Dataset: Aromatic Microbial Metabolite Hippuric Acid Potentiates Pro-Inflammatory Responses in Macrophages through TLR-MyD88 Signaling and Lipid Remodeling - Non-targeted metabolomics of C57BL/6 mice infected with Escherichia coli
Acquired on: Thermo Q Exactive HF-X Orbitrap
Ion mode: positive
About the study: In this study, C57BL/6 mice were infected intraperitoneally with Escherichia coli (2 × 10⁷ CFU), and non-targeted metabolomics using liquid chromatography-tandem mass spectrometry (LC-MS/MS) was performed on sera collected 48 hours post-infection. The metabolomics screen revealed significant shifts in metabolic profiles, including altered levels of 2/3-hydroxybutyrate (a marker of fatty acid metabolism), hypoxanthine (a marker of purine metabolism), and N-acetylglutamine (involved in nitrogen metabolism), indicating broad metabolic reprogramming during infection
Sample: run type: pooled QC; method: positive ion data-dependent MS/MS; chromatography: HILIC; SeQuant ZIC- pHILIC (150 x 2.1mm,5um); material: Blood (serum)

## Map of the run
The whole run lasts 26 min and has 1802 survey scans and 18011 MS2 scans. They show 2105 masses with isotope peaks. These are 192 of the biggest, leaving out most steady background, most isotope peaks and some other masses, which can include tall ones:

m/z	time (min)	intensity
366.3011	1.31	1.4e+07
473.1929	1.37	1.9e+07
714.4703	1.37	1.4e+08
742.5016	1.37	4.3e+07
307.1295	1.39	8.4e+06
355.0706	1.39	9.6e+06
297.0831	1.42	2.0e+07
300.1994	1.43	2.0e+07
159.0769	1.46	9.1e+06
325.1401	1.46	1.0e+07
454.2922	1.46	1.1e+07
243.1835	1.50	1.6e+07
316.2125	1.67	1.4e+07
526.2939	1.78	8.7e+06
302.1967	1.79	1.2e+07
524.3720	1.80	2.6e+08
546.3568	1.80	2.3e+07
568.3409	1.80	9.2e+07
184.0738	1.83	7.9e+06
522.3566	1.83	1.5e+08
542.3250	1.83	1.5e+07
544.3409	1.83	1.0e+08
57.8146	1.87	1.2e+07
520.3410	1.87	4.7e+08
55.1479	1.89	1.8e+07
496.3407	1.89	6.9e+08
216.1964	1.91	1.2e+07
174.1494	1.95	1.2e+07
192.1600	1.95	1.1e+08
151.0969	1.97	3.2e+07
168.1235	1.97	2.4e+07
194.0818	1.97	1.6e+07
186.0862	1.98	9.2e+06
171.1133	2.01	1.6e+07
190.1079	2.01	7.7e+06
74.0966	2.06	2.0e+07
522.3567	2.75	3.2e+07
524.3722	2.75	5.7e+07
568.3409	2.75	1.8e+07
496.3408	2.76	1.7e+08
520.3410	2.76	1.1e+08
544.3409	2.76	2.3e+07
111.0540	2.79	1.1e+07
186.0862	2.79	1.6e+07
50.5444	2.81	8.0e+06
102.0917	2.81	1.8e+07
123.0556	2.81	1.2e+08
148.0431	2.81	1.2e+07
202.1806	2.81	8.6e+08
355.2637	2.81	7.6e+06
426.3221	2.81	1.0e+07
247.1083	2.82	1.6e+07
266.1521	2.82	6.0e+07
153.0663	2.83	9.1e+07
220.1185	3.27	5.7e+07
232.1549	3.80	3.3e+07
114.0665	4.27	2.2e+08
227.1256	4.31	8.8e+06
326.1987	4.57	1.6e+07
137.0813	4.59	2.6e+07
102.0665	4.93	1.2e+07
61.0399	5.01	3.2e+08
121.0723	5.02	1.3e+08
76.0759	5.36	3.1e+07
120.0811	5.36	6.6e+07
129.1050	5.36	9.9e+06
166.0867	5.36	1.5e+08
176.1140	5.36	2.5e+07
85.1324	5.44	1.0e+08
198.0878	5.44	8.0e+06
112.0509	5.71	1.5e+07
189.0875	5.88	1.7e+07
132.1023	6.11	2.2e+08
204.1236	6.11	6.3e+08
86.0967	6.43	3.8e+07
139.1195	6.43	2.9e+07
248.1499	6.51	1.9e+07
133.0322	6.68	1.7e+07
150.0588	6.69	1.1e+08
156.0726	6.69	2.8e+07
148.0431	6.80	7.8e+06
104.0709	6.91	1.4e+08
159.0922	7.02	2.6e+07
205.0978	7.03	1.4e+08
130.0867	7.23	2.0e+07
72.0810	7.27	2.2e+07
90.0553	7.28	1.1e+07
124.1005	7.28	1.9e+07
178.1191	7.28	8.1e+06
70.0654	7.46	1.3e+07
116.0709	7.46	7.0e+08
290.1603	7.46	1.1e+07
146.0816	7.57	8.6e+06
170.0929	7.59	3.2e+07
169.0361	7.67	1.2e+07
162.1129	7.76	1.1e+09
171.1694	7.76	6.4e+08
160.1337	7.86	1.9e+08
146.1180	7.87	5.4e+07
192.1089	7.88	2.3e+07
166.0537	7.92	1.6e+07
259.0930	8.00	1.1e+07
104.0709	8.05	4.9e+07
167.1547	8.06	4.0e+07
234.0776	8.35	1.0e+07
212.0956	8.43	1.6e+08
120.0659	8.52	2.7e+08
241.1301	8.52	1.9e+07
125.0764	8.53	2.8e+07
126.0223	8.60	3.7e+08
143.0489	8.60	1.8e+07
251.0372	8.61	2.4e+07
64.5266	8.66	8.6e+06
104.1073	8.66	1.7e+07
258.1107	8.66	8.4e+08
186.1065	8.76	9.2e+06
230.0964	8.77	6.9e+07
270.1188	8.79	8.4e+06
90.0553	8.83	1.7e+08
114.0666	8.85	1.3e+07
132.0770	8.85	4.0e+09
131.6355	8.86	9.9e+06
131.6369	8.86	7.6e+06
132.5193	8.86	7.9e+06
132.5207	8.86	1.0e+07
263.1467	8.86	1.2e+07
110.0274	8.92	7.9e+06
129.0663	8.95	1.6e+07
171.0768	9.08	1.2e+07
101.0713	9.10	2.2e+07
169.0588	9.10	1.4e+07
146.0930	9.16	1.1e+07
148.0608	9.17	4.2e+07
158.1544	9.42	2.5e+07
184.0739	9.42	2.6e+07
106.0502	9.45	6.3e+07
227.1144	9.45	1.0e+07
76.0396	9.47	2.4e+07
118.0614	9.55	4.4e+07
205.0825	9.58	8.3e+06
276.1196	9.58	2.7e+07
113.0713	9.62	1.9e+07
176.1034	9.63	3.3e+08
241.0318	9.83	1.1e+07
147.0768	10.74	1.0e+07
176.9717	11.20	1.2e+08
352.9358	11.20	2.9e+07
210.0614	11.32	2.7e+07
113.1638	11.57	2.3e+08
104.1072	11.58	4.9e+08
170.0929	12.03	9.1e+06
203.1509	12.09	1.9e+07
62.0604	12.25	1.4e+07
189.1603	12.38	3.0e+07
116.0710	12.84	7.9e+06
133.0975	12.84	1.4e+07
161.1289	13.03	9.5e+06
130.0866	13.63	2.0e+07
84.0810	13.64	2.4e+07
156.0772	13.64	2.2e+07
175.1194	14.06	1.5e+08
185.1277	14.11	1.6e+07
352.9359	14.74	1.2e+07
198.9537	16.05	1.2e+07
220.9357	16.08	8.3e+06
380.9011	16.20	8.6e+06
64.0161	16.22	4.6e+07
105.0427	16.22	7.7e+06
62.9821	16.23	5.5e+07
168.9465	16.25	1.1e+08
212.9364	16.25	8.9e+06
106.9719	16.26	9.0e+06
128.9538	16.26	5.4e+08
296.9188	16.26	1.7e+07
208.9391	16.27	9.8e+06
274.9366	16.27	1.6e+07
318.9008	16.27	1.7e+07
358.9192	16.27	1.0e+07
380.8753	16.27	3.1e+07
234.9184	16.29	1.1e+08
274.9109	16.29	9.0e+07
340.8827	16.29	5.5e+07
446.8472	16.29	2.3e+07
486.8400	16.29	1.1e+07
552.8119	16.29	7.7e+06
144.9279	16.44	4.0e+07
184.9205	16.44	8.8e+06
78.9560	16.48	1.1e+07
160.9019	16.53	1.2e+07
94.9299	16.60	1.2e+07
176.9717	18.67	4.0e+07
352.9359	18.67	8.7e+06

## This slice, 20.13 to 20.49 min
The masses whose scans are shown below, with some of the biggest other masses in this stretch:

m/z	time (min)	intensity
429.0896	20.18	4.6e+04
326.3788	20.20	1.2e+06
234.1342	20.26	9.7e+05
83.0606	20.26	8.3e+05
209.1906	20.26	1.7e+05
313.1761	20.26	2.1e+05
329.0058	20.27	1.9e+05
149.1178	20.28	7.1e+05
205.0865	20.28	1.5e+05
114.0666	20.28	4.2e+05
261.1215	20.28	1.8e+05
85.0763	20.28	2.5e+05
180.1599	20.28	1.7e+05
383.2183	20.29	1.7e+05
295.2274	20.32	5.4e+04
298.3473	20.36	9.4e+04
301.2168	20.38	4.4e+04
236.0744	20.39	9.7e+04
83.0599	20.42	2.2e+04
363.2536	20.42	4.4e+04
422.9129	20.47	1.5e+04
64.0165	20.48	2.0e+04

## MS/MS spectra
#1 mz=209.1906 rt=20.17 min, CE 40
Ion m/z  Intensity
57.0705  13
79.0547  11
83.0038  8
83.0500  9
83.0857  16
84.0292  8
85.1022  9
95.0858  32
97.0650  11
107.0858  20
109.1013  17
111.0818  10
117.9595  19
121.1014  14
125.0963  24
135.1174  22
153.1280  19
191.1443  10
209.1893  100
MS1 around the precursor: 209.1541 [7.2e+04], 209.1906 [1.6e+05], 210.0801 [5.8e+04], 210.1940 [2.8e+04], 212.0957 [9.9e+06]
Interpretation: The ion is C14H25O+.
Annotated peaks:
m/z 57.0705 C4H9+
m/z 79.0547 C6H7+
m/z 83.0500 C5H7O+
m/z 83.0857 C6H11+
m/z 85.1022 C6H13+
m/z 95.0858 C7H11+
m/z 97.0650 C6H9O+
m/z 107.0858 C8H11+
m/z 109.1013 C8H13+
m/z 121.1014 C9H13+ loss of C5H12O
m/z 125.0963 C8H13O+ loss of C6H12
m/z 135.1174 C10H15+ loss of C4H10O
m/z 153.1280 C10H17O+ loss of C4H8
m/z 209.1893 C14H25O+ (precursor)

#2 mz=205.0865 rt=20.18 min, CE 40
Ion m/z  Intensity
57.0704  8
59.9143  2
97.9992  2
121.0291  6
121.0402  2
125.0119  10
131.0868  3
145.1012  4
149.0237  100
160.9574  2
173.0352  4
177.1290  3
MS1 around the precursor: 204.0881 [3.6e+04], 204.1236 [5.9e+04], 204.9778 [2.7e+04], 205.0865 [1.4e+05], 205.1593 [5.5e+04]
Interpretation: The ion is C12H13O3+.
Annotated peaks:
m/z 57.0704 C4H9+
m/z 121.0291 C7H5O2+ loss of C5H8O
m/z 149.0237 C8H5O3+ loss of C4H8

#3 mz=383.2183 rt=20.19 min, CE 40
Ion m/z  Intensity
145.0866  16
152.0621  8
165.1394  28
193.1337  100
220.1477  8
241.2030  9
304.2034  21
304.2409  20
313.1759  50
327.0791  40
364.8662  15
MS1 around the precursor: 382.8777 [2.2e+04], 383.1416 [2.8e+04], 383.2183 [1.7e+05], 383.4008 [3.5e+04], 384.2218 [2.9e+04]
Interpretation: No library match. No confident formula. Small ions: 165.1394 C10H17N2+, 145.0866 C7H13O3+.

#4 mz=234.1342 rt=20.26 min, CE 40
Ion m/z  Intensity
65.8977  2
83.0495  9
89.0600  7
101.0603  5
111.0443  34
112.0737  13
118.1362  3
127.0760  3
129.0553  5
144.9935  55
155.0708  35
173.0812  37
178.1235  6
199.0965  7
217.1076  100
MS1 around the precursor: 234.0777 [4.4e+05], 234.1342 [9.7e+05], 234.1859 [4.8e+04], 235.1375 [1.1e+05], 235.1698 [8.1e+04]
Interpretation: [M+NH4]+ of C10H16O5; probably Lactone G (AA-DEG), O=C1CCCCC(=O)OCCOCCO1 or a near isomer.
Ranked candidates for C10H16O5 [M+NH4]+:
Lactone G (AA-DEG), O=C1CCCCC(=O)OCCOCCO1 0.39
9,10-dimethyl-1,4,7-trioxacycloundecane-8,11-dione, CC1C(=O)OCCOCCOC(=O)C1C 0.03
something else 0.58
Annotated peaks:
m/z 83.0495 C5H7O+
m/z 89.0600 C4H9O2+
m/z 101.0603 C5H9O2+
m/z 111.0443 C6H7O2+
m/z 129.0553 C6H9O3+
m/z 155.0708 C8H11O3+
m/z 173.0812 C8H13O4+ loss of C2H7NO
m/z 199.0965 C10H15O4+ loss of H2O + NH3
m/z 217.1076 C10H17O5+ loss of NH3

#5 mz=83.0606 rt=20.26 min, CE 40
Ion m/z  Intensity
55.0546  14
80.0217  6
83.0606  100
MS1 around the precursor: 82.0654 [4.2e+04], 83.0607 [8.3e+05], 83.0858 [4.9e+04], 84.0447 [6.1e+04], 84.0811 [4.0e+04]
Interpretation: The ion is C4H7N2+. This scan alone may not settle the call.

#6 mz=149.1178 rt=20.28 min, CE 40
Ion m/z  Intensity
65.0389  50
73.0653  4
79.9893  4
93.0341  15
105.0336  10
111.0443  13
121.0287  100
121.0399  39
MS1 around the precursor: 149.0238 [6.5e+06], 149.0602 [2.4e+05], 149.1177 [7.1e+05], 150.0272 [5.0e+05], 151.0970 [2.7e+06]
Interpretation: Tentative composition C7H17O3+. The spectrum may be mixed.

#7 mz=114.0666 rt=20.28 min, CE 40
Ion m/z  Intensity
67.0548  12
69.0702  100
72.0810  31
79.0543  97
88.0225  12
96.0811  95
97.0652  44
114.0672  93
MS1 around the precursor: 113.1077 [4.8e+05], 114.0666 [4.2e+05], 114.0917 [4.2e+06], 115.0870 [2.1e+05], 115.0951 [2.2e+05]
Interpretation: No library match. No confident formula. Small ions: 97.0652 C6H9O+, 69.0702 C5H9+, 67.0548 C5H7+. The spectrum may be mixed.

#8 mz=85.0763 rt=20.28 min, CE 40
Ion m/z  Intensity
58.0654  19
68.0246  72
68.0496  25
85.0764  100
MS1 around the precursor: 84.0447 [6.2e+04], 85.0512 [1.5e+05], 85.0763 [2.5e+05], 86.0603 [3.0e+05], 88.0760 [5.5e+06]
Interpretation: The ion is C4H9N2+. Possibly formed in the source.

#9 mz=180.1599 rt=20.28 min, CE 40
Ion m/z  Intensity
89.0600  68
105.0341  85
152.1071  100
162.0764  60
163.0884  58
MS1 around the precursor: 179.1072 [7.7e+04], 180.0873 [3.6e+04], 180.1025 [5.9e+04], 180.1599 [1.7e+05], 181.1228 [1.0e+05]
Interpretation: Tentative composition C8H22NO3+.

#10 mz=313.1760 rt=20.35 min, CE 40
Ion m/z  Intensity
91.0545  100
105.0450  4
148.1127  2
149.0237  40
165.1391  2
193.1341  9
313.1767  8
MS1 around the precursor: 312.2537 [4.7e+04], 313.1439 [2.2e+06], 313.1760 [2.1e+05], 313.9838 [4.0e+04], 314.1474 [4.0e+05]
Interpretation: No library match. Tentative formulas, best first: C15H25N2O5+ 0.90. If right, neutral C15H24N2O5, [M+H]+. Under C15H25N2O5+: peaks explained: 193.1341 C11H17N2O+, 149.0237 C8H5O3+, 105.0450 C6H5N2+, 91.0545 C7H7+. The spectrum may be mixed.

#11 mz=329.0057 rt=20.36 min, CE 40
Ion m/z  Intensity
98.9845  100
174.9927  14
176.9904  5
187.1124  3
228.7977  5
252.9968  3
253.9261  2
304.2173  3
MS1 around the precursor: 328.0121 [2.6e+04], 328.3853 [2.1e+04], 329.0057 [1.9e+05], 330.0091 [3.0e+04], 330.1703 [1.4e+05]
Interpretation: The ion is C9H19Cl3O4P+. What was isolated is the M+2 isotope of that ion.

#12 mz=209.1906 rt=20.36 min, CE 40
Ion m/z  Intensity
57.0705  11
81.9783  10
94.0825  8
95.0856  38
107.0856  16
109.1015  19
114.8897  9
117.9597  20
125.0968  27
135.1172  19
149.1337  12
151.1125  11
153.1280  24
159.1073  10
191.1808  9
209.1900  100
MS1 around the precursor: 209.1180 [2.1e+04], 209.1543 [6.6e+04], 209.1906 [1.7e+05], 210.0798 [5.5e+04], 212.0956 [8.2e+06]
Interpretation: The ion is C14H25O+.
Annotated peaks:
m/z 57.0705 C4H9+
m/z 95.0856 C7H11+
m/z 107.0856 C8H11+
m/z 109.1015 C8H13+
m/z 125.0968 C8H13O+ loss of C6H12
m/z 135.1172 C10H15+ loss of C4H10O
m/z 149.1337 C11H17+ loss of C3H8O
m/z 151.1125 C10H15O+ loss of C4H10
m/z 153.1280 C10H17O+ loss of C4H8
m/z 191.1808 C14H23+ loss of H2O
m/z 209.1900 C14H25O+ (precursor)

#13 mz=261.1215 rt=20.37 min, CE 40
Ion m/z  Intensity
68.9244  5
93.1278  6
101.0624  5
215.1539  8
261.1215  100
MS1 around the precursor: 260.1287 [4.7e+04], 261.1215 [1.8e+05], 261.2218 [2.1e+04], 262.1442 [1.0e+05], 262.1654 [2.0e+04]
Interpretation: Tentative composition C12H18N2NaO3+. This ion alone may not settle the call.

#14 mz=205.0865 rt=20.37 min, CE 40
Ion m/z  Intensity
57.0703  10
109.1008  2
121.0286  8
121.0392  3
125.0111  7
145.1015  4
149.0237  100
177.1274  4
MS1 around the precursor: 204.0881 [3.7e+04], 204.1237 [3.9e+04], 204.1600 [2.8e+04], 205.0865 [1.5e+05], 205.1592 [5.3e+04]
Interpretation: [M+H-H2O]+ of C12H14O4; probably Monobutyl phthalate, CCCCOC(=O)c1ccccc1C(=O)O or a near isomer.
Ranked candidates for C12H14O4 [M+H-H2O]+:
Monobutyl phthalate, CCCCOC(=O)c1ccccc1C(=O)O 0.41
something else 0.59
Annotated peaks:
m/z 57.0703 C4H9+
m/z 121.0286 C7H5O2+ loss of C5H8O
m/z 149.0237 C8H5O3+ loss of C4H8

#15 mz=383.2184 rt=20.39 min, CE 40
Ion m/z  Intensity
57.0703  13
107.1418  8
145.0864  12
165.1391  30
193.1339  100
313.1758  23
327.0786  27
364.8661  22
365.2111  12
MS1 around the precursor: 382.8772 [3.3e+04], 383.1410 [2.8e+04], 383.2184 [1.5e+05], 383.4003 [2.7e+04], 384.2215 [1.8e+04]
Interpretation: Formula C19H30N2O6 ([M+H]+), rings plus double bonds: 6. No structure assigned.
Annotated peaks:
m/z 57.0703 C4H9+
m/z 145.0864 C7H13O3+
m/z 165.1391 C10H17N2+
m/z 193.1339 C11H17N2O+
m/z 313.1758 C15H25N2O5+ loss of C4H6O

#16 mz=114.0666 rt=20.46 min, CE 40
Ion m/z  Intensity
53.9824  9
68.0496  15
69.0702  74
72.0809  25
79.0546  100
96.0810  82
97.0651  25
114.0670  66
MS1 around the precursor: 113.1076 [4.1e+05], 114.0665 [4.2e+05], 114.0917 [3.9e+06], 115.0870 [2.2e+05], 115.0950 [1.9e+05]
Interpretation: Tentative composition C4H8N3O+. This spectrum alone may not be enough to confirm it. The spectrum may be mixed.

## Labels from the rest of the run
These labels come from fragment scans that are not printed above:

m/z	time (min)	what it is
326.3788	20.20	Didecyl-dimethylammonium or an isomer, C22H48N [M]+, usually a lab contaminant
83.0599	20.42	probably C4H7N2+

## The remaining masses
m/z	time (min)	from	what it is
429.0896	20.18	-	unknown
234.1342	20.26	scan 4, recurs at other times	likely Lactone G (AA-DEG) or an isomer, C10H16O5 [M+NH4]+, usually a lab contaminant (perhaps background, or a peak's tail)
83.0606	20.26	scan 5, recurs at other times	probably C4H7N2+ (perhaps background, or a peak's tail)
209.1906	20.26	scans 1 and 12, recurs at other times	C14H25O+ (perhaps background, or a peak's tail)
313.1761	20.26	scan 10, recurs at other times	unknown (perhaps background, or a peak's tail)
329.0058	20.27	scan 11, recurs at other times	perhaps an isotope peak of C9H19Cl3O4P+ (perhaps background, or a peak's tail)
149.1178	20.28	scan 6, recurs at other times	tentatively C7H17O3+ (the spectrum may be mixed) (perhaps background, or a peak's tail)
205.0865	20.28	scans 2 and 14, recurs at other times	likely Monobutyl phthalate or an isomer, C12H14O4 [M+H-H2O]+, usually a lab contaminant (perhaps background, or a peak's tail)
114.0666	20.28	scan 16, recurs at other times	tentatively C4H8N3O+ (the spectrum may be mixed) (perhaps background, or a peak's tail)
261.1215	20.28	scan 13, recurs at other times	tentatively C12H18N2NaO3+ (perhaps background, or a peak's tail)
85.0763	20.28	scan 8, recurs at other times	probably C4H9N2+ (perhaps background, or a peak's tail)
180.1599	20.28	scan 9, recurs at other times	tentatively C8H22NO3+ (perhaps background, or a peak's tail)
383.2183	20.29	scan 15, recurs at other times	probably C19H30N2O6 [M+H]+ (perhaps background, or a peak's tail)
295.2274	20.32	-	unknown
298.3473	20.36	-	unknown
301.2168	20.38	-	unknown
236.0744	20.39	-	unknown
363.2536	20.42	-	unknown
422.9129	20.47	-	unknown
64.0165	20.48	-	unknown